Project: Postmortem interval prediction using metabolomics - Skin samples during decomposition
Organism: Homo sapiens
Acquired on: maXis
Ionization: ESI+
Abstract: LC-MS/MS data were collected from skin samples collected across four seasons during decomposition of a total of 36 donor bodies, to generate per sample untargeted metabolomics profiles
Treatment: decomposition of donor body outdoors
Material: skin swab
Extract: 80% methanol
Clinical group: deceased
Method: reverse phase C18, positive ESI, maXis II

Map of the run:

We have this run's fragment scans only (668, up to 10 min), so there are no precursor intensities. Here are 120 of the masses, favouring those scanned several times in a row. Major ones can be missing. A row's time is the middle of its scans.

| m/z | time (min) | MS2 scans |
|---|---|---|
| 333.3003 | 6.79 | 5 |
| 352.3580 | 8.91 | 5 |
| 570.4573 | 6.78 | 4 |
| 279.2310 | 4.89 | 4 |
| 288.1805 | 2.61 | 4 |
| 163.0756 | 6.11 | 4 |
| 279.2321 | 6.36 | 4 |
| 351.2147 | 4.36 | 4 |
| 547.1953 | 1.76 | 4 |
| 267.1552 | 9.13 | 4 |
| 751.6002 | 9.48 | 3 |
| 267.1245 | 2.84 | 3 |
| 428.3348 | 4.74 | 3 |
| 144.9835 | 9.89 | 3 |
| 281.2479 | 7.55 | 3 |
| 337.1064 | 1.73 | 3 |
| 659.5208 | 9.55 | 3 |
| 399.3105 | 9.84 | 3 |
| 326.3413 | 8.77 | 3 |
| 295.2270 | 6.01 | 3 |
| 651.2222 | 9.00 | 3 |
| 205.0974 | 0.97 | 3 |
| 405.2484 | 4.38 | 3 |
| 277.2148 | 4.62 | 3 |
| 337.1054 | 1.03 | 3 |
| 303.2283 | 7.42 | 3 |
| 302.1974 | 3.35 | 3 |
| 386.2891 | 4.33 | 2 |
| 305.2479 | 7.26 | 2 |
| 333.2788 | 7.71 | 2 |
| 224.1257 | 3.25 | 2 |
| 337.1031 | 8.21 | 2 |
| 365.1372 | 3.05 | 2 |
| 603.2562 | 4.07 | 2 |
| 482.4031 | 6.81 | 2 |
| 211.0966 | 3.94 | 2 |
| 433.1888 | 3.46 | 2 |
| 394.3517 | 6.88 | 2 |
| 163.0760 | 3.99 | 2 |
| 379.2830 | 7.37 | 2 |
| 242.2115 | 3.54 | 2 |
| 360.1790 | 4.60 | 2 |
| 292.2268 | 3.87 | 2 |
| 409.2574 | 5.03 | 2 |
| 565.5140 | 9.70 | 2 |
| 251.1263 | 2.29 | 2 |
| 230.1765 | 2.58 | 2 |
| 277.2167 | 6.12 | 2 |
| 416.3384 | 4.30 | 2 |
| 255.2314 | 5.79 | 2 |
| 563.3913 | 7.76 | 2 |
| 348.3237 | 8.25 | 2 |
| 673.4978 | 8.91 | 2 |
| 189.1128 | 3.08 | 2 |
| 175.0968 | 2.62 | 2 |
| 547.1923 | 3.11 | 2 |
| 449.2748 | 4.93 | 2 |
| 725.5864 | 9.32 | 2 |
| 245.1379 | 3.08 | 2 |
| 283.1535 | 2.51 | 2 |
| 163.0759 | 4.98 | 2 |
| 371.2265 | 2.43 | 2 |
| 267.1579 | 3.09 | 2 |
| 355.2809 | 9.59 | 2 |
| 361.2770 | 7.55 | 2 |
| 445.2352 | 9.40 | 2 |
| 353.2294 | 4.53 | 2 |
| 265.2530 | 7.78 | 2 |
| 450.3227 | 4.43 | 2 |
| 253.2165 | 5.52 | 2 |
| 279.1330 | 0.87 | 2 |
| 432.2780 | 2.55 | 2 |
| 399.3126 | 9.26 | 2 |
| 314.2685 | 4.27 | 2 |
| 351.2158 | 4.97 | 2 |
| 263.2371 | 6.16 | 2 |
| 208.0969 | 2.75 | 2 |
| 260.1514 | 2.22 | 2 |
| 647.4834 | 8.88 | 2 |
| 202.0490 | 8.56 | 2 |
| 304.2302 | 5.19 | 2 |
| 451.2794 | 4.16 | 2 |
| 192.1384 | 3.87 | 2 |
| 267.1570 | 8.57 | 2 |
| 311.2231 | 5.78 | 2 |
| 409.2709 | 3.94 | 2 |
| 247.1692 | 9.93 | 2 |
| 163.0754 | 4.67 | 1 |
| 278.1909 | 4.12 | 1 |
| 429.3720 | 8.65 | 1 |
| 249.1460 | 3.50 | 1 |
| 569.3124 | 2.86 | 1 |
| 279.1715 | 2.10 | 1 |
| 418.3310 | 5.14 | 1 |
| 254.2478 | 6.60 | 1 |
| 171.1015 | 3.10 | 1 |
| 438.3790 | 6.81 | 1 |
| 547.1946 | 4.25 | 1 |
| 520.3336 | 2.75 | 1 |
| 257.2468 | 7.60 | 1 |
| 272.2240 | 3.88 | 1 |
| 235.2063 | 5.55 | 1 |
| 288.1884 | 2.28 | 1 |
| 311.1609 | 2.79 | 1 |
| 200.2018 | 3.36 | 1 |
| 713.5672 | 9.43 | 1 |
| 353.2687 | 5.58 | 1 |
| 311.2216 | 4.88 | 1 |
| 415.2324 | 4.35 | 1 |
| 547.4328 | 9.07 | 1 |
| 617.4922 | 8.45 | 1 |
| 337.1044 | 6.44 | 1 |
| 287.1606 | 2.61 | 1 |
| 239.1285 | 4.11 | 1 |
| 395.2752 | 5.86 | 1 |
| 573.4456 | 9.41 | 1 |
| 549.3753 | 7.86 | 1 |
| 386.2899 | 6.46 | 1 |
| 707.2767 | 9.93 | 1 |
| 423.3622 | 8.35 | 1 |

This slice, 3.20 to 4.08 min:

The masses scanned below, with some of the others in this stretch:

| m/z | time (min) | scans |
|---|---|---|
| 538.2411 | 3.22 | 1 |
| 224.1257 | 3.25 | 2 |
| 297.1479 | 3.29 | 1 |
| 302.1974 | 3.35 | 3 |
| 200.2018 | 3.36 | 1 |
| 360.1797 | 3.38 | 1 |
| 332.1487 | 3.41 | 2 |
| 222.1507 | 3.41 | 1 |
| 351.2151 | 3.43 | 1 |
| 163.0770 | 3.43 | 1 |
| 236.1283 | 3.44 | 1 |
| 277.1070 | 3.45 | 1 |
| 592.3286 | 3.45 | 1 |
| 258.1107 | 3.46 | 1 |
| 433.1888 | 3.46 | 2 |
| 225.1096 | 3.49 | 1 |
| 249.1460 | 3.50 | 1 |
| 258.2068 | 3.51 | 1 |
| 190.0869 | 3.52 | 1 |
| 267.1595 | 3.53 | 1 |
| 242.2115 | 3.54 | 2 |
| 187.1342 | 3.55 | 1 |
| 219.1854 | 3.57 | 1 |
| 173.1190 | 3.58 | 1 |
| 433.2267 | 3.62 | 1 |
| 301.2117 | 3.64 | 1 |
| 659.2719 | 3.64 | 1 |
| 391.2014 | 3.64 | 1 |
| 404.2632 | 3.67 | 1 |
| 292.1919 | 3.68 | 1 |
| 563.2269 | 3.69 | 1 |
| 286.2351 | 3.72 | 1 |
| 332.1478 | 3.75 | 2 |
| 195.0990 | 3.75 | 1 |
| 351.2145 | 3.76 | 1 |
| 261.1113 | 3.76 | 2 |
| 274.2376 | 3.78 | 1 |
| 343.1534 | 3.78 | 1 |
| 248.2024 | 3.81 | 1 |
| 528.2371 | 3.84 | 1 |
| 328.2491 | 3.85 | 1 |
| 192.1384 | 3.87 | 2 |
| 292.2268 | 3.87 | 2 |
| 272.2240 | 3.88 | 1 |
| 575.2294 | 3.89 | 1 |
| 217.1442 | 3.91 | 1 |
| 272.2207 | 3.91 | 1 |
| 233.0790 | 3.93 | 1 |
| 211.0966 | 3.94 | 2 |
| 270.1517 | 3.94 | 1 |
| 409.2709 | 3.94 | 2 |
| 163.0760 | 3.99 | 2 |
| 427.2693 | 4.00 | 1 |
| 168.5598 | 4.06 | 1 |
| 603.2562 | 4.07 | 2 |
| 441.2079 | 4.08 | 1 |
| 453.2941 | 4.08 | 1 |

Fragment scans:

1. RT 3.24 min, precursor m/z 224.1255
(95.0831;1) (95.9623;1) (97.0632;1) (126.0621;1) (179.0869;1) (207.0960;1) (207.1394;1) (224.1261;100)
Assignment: Ion formula probably C12H18NO3+. A better scan would help confirm this.

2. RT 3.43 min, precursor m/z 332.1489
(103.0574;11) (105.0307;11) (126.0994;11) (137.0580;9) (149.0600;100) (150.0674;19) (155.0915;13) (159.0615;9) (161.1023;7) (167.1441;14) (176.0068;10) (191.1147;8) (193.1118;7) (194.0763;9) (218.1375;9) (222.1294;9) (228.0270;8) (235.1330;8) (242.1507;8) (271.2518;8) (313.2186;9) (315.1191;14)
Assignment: Ion formula C18H22NO5+; adduct and structure open.
Peak formulas, by exact mass: 137.0580 C8H9O2+ | 149.0600 C9H9O2+ | 222.1294 C16H16N+ | 235.1330 C14H19O3+

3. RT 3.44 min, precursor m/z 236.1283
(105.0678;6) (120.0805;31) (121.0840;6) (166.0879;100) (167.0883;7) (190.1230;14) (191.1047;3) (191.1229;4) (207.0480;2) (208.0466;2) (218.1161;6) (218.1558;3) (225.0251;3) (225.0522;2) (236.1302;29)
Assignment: Ion formula probably C13H18NO3+. Class: Carboxylic acids and derivatives.
Peak formulas, by exact mass: 120.0805 C8H10N+ | 166.0879 C9H12NO2+ | 190.1230 C12H16NO+ | 218.1161 C13H16NO2+ | 236.1302 C13H18NO3+ precursor
Ranked candidates for C13H17NO3 [M+H]+: 2-(2-methylpropanoylamino)-3-phenylpropanoic acid, CC(C)C(=O)NC(Cc1ccccc1)C(=O)O: 0.29 | Phe-C4:0, CCCC(=O)NC(Cc1ccccc1)C(=O)O: 0.16 | other: 0.55

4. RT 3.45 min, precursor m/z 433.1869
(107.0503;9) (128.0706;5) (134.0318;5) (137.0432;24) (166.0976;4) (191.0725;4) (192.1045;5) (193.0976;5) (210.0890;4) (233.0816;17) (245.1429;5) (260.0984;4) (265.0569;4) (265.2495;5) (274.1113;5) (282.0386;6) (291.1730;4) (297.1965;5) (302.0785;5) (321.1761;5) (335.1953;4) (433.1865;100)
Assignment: Ranked ion formulas (unconfirmed): C22H30N2O5P+, score 0.13.

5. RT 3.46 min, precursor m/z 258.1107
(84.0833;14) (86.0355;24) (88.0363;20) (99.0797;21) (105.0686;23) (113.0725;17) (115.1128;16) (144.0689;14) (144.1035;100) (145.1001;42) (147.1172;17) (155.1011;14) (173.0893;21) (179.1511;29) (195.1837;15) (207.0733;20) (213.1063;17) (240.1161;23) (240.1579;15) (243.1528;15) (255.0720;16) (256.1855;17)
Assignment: Ranked ion formulas (unconfirmed): C15H16NO3+, score 0.57. Top candidate: [M+H]+ of C15H15NO3. Assuming C15H16NO3+: assigned ions: 145.1001 C11H13+, 105.0686 C8H9+, 99.0797 C6H11O+.

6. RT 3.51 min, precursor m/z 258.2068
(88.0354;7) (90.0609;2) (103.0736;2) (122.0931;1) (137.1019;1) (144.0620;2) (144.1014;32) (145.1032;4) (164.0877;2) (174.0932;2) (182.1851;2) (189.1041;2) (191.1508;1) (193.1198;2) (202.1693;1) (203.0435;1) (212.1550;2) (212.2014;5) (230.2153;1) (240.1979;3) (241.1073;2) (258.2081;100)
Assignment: C14H28NO3+; most likely C14H27NO3 as [M+H]+. No structure assigned. A better scan would help confirm this.
Peak formulas, by exact mass: 144.1014 C7H14NO2+ | 212.2014 C13H26NO+ | 240.1979 C14H26NO2+ | 258.2081 C14H28NO3+ precursor

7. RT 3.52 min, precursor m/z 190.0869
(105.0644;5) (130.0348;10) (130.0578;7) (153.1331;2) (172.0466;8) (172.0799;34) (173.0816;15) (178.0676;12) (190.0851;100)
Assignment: Ion formula C11H12NO2+; adduct and structure open. A better scan would help confirm this.

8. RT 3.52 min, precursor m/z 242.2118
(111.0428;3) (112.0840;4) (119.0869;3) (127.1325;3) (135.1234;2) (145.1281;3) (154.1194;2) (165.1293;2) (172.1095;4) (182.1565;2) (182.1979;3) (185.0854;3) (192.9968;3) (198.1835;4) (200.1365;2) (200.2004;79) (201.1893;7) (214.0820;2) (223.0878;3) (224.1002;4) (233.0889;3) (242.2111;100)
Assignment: Ion formula probably C14H28NO2+.
Peak formulas, by exact mass: 111.0428 C6H7O2+ | 198.1835 C12H24NO+ | 200.2004 C12H26NO+ | 242.2111 C14H28NO2+ precursor

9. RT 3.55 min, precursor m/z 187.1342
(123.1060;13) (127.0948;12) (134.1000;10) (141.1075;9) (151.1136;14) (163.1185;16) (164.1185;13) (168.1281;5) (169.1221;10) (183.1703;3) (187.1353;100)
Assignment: Neutral losses: 2 H2O to 151.1136.

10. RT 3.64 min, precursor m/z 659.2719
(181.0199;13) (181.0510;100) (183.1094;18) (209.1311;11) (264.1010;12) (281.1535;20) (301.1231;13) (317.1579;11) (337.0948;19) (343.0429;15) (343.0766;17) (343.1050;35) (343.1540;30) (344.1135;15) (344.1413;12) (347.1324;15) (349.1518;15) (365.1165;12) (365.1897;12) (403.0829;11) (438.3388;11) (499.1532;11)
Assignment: C34H43O13+; most likely C34H42O13 as [M+H]+. No structure assigned. A better scan would help confirm this.
Peak formulas, by exact mass: 181.0510 C9H9O4+ | 209.1311 C16H17+ | 281.1535 C19H21O2+ | 301.1231 C21H17O2+ | 317.1579 C15H25O7+ | 343.1050 C15H19O9+ | 343.1540 C20H23O5+ | 347.1324 C15H23O9+ | 349.1518 C15H25O9+ | 403.0829 C16H19O12+
Ranked candidates for C34H42O13 [M+H]+: COc1cc(C(=O)OCC2OC(OC(CCc3ccc(O)cc3)CC(O)CCc3ccc(O)cc3)C(O)C(O)C2O)cc(OC)c1O (in silico): 0.14 | other: 0.86

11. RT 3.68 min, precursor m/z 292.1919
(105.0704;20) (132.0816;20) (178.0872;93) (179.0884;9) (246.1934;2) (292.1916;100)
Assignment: C17H26NO3+; most likely C17H25NO3 as [M+H]+. No structure assigned. Class: Carboxylic acids and derivatives.
Peak formulas, by exact mass: 105.0704 C8H9+ | 132.0816 C9H10N+ | 178.0872 C10H12NO2+ | 292.1916 C17H26NO3+ precursor
Ranked candidates for C17H25NO3 [M+H]+: CCCCCC(=O)CC(NCCc1ccccc1)C(=O)O (in silico): 0.18 | other: 0.82

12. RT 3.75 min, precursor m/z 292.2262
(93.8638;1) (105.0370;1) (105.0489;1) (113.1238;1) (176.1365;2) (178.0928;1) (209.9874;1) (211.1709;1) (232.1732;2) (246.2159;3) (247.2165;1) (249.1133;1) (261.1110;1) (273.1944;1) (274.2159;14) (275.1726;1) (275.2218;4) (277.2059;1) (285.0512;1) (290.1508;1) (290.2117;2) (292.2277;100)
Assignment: C18H30NO2+; most likely C18H29NO2 as [M+H]+. No structure assigned.
Peak formulas, by exact mass: 211.1709 C13H23O2+ | 274.2159 C18H28NO+ | 292.2277 C18H30NO2+ precursor

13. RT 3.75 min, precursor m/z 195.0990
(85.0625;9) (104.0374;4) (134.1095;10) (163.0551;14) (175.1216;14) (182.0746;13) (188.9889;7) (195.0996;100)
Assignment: Ion formula probably C11H15O3+. A better scan would help confirm this.

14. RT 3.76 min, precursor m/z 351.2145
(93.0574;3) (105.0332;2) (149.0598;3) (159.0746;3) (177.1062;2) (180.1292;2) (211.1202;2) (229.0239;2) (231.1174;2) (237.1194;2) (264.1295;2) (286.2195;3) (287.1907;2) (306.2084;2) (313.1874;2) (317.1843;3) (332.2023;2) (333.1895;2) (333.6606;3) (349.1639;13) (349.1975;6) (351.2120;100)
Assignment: Ion formula probably C18H32NaO5+. A better scan would help confirm this.

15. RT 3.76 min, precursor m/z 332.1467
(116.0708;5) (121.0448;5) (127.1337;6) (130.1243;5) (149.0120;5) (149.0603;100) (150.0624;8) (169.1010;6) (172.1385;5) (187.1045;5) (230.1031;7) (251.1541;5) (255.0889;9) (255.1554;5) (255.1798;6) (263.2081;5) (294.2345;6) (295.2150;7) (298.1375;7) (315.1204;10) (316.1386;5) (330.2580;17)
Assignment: Ion formula C18H22NO5+; adduct and structure open. A better scan would help confirm this.
Peak formulas, by exact mass: 116.0708 C5H10NO2+ | 130.1243 C7H16NO+ | 149.0603 C9H9O2+ | 169.1010 C13H13+ | 230.1031 C10H16NO5+ | 315.1204 C18H19O5+

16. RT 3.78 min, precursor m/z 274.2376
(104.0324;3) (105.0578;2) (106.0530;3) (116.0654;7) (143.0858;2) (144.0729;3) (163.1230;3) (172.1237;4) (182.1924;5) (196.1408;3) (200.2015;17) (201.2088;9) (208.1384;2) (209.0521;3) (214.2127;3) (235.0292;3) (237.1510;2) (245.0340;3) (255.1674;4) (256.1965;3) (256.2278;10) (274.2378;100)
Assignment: Ion formula probably C15H32NO3+.

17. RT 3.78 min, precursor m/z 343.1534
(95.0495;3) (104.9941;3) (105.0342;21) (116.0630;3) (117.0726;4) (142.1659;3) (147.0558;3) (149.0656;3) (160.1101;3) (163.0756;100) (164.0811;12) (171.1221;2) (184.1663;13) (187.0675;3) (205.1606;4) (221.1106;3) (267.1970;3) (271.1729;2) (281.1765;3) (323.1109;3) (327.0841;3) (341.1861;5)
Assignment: [M+H]+ of C20H22O5; best candidate, uncertain: Di(propylene glycol) dibenzoate, CC(COCC(C)OC(=O)c1ccccc1)OC(=O)c1ccccc1. A better scan would help confirm this.
Peak formulas, by exact mass: 105.0342 C7H5O+ | 163.0756 C10H11O2+
Ranked candidates for C20H22O5 [M+H]+: Di(propylene glycol) dibenzoate, CC(COCC(C)OC(=O)c1ccccc1)OC(=O)c1ccccc1: 0.53 | 2-(2-benzoyloxypropoxy)propyl benzoate, CC(COC(=O)c1ccccc1)OCC(C)OC(=O)c1ccccc1: 0.05 | 3-(3-benzoyloxypropoxy)propyl benzoate, O=C(OCCCOCCCOC(=O)c1ccccc1)c1ccccc1: 0.05 | other: 0.37

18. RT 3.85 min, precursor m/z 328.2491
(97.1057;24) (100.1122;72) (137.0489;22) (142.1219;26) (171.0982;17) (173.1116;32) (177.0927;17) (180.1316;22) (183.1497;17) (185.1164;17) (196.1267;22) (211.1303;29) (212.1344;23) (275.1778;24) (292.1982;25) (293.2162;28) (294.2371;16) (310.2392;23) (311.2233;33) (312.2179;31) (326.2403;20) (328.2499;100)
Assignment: Ion formula probably C18H34NO4+. A better scan would help confirm this.

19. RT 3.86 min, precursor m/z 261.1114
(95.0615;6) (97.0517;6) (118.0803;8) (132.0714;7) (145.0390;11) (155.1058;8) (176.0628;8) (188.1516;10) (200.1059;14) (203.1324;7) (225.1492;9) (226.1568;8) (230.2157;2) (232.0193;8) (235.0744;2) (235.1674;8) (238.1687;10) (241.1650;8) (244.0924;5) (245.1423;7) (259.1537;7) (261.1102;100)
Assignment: Ion formula probably C13H18NaO4+. This ion alone may not settle the call.

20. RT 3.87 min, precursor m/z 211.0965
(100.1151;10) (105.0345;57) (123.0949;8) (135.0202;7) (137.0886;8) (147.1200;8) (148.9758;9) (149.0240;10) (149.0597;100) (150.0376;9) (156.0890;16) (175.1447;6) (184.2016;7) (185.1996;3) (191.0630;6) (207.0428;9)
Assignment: [M+H]+ of C11H14O4; best candidate, uncertain: 2-(2-Hydroxyethoxy)ethyl benzoate, O=C(OCCOCCO)c1ccccc1.
Peak formulas, by exact mass: 105.0345 C7H5O+ | 149.0240 C8H5O3+ | 149.0597 C9H9O2+
Ranked candidates for C11H14O4 [M+H]+: 2-(2-Hydroxyethoxy)ethyl benzoate, O=C(OCCOCCO)c1ccccc1: 0.60 | other: 0.40

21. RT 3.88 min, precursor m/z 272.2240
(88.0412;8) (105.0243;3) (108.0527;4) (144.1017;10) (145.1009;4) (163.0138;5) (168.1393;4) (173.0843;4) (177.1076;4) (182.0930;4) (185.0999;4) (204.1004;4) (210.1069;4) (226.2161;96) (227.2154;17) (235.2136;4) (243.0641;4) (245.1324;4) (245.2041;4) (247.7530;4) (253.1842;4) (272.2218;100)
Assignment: C15H30NO3+; most likely C15H29NO3 as [M+H]+. No structure assigned. A better scan would help confirm this.
Peak formulas, by exact mass: 144.1017 C7H14NO2+ | 145.1009 C11H13+ | 168.1393 C10H18NO+ | 226.2161 C14H28NO+ | 272.2218 C15H30NO3+ precursor

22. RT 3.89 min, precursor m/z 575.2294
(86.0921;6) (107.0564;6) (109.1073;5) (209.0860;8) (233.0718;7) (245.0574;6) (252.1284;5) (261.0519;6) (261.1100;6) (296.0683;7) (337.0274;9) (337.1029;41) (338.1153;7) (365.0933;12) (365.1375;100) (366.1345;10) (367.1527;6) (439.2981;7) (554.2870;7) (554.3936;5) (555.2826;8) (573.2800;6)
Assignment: Ion formula probably C31H36NaO9+. A better scan would help confirm this.
Peak formulas, by exact mass: 337.1029 C18H18NaO5+

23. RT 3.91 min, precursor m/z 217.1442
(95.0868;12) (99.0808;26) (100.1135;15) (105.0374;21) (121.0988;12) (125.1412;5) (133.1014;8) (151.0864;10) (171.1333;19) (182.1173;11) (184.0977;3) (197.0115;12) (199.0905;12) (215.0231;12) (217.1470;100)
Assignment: Small ions: 100.1135 C6H14N+, 95.0868 C7H11+.

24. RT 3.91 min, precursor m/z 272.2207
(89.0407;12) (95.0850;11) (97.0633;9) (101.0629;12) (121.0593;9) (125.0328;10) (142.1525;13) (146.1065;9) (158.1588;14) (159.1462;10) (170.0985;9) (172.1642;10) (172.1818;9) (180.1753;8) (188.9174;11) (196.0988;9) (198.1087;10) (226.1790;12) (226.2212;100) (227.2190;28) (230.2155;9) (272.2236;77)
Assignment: Ion formula probably C15H30NO3+. Some main peaks are unassigned, so the spectrum may be mixed.

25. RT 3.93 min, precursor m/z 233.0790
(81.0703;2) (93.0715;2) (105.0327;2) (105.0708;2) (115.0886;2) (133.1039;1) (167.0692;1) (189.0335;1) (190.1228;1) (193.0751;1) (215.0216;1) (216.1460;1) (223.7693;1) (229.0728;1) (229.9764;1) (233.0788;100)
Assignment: Ion formula probably C11H14NaO4+. This ion alone may not settle the call.

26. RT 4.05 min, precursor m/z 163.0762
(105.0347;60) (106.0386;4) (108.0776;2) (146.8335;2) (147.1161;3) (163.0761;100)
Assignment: Ion formula probably C10H11O2+.
Peak formulas, by exact mass: 105.0347 C7H5O+ | 163.0761 C10H11O2+ precursor
Ranked candidates for C10H10O2 [M+H]+: Allyl benzoate, C=CCOC(=O)c1ccccc1: 0.32 | other: 0.68

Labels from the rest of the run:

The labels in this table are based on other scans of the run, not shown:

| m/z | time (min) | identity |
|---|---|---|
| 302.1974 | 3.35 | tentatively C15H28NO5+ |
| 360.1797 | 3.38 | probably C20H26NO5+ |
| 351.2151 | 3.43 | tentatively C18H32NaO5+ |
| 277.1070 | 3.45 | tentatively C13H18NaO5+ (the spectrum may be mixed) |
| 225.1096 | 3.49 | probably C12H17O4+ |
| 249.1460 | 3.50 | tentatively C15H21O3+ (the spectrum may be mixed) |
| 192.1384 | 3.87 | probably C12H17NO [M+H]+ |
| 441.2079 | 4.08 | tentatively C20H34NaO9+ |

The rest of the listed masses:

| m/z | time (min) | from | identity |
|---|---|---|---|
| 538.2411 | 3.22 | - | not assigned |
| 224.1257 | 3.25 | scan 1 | tentatively C12H18NO3+ |
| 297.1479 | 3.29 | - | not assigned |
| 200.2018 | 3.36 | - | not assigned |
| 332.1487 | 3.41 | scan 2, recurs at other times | C18H22NO5+ (perhaps background, or a peak's tail) |
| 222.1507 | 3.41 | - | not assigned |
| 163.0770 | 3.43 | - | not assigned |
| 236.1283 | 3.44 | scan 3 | tentatively C13H18NO3+ |
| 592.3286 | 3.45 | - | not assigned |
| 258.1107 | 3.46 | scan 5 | not assigned |
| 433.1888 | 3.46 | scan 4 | not assigned |
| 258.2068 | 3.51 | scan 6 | probably C14H27NO3 [M+H]+ |
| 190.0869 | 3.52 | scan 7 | probably C11H12NO2+ |
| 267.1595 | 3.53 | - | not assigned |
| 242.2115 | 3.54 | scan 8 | tentatively C14H28NO2+ |
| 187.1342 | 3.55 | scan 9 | not assigned |
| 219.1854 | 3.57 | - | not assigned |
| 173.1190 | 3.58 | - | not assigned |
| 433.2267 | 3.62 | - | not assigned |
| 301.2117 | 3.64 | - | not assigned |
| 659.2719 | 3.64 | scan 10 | probably C34H42O13 [M+H]+ |
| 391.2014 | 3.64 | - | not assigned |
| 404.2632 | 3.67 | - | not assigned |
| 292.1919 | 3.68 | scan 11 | probably C17H25NO3 [M+H]+ |
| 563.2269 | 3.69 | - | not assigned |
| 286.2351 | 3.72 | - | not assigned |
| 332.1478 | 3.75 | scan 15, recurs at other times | probably C18H22NO5+ (perhaps background, or a peak's tail) |
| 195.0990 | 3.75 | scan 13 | tentatively C11H15O3+ |
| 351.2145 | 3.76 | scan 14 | tentatively C18H32NaO5+ |
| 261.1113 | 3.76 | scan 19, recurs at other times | tentatively C13H18NaO4+ (perhaps background, or a peak's tail) |
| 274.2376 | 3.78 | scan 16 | tentatively C15H32NO3+ |
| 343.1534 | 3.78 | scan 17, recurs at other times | tentatively Di(propylene glycol) dibenzoate, C20H22O5 [M+H]+, usually a lab contaminant (perhaps background, or a peak's tail) |
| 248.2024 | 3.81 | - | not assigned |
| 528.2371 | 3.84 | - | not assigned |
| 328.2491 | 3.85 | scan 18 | tentatively C18H34NO4+ |
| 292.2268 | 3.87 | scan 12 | probably C18H29NO2 [M+H]+ |
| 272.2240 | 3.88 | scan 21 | probably C15H29NO3 [M+H]+ |
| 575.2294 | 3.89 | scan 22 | tentatively C31H36NaO9+ |
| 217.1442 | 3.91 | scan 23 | not assigned |
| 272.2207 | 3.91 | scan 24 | tentatively C15H30NO3+ (the spectrum may be mixed) |
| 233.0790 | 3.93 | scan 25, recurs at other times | tentatively C11H14NaO4+ (perhaps background, or a peak's tail) |
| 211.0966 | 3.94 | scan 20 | tentatively 2-(2-Hydroxyethoxy)ethyl benzoate, C11H14O4 [M+H]+, usually a lab contaminant |
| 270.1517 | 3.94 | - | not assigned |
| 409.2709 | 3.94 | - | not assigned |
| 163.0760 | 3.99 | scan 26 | tentatively C10H11O2+ |
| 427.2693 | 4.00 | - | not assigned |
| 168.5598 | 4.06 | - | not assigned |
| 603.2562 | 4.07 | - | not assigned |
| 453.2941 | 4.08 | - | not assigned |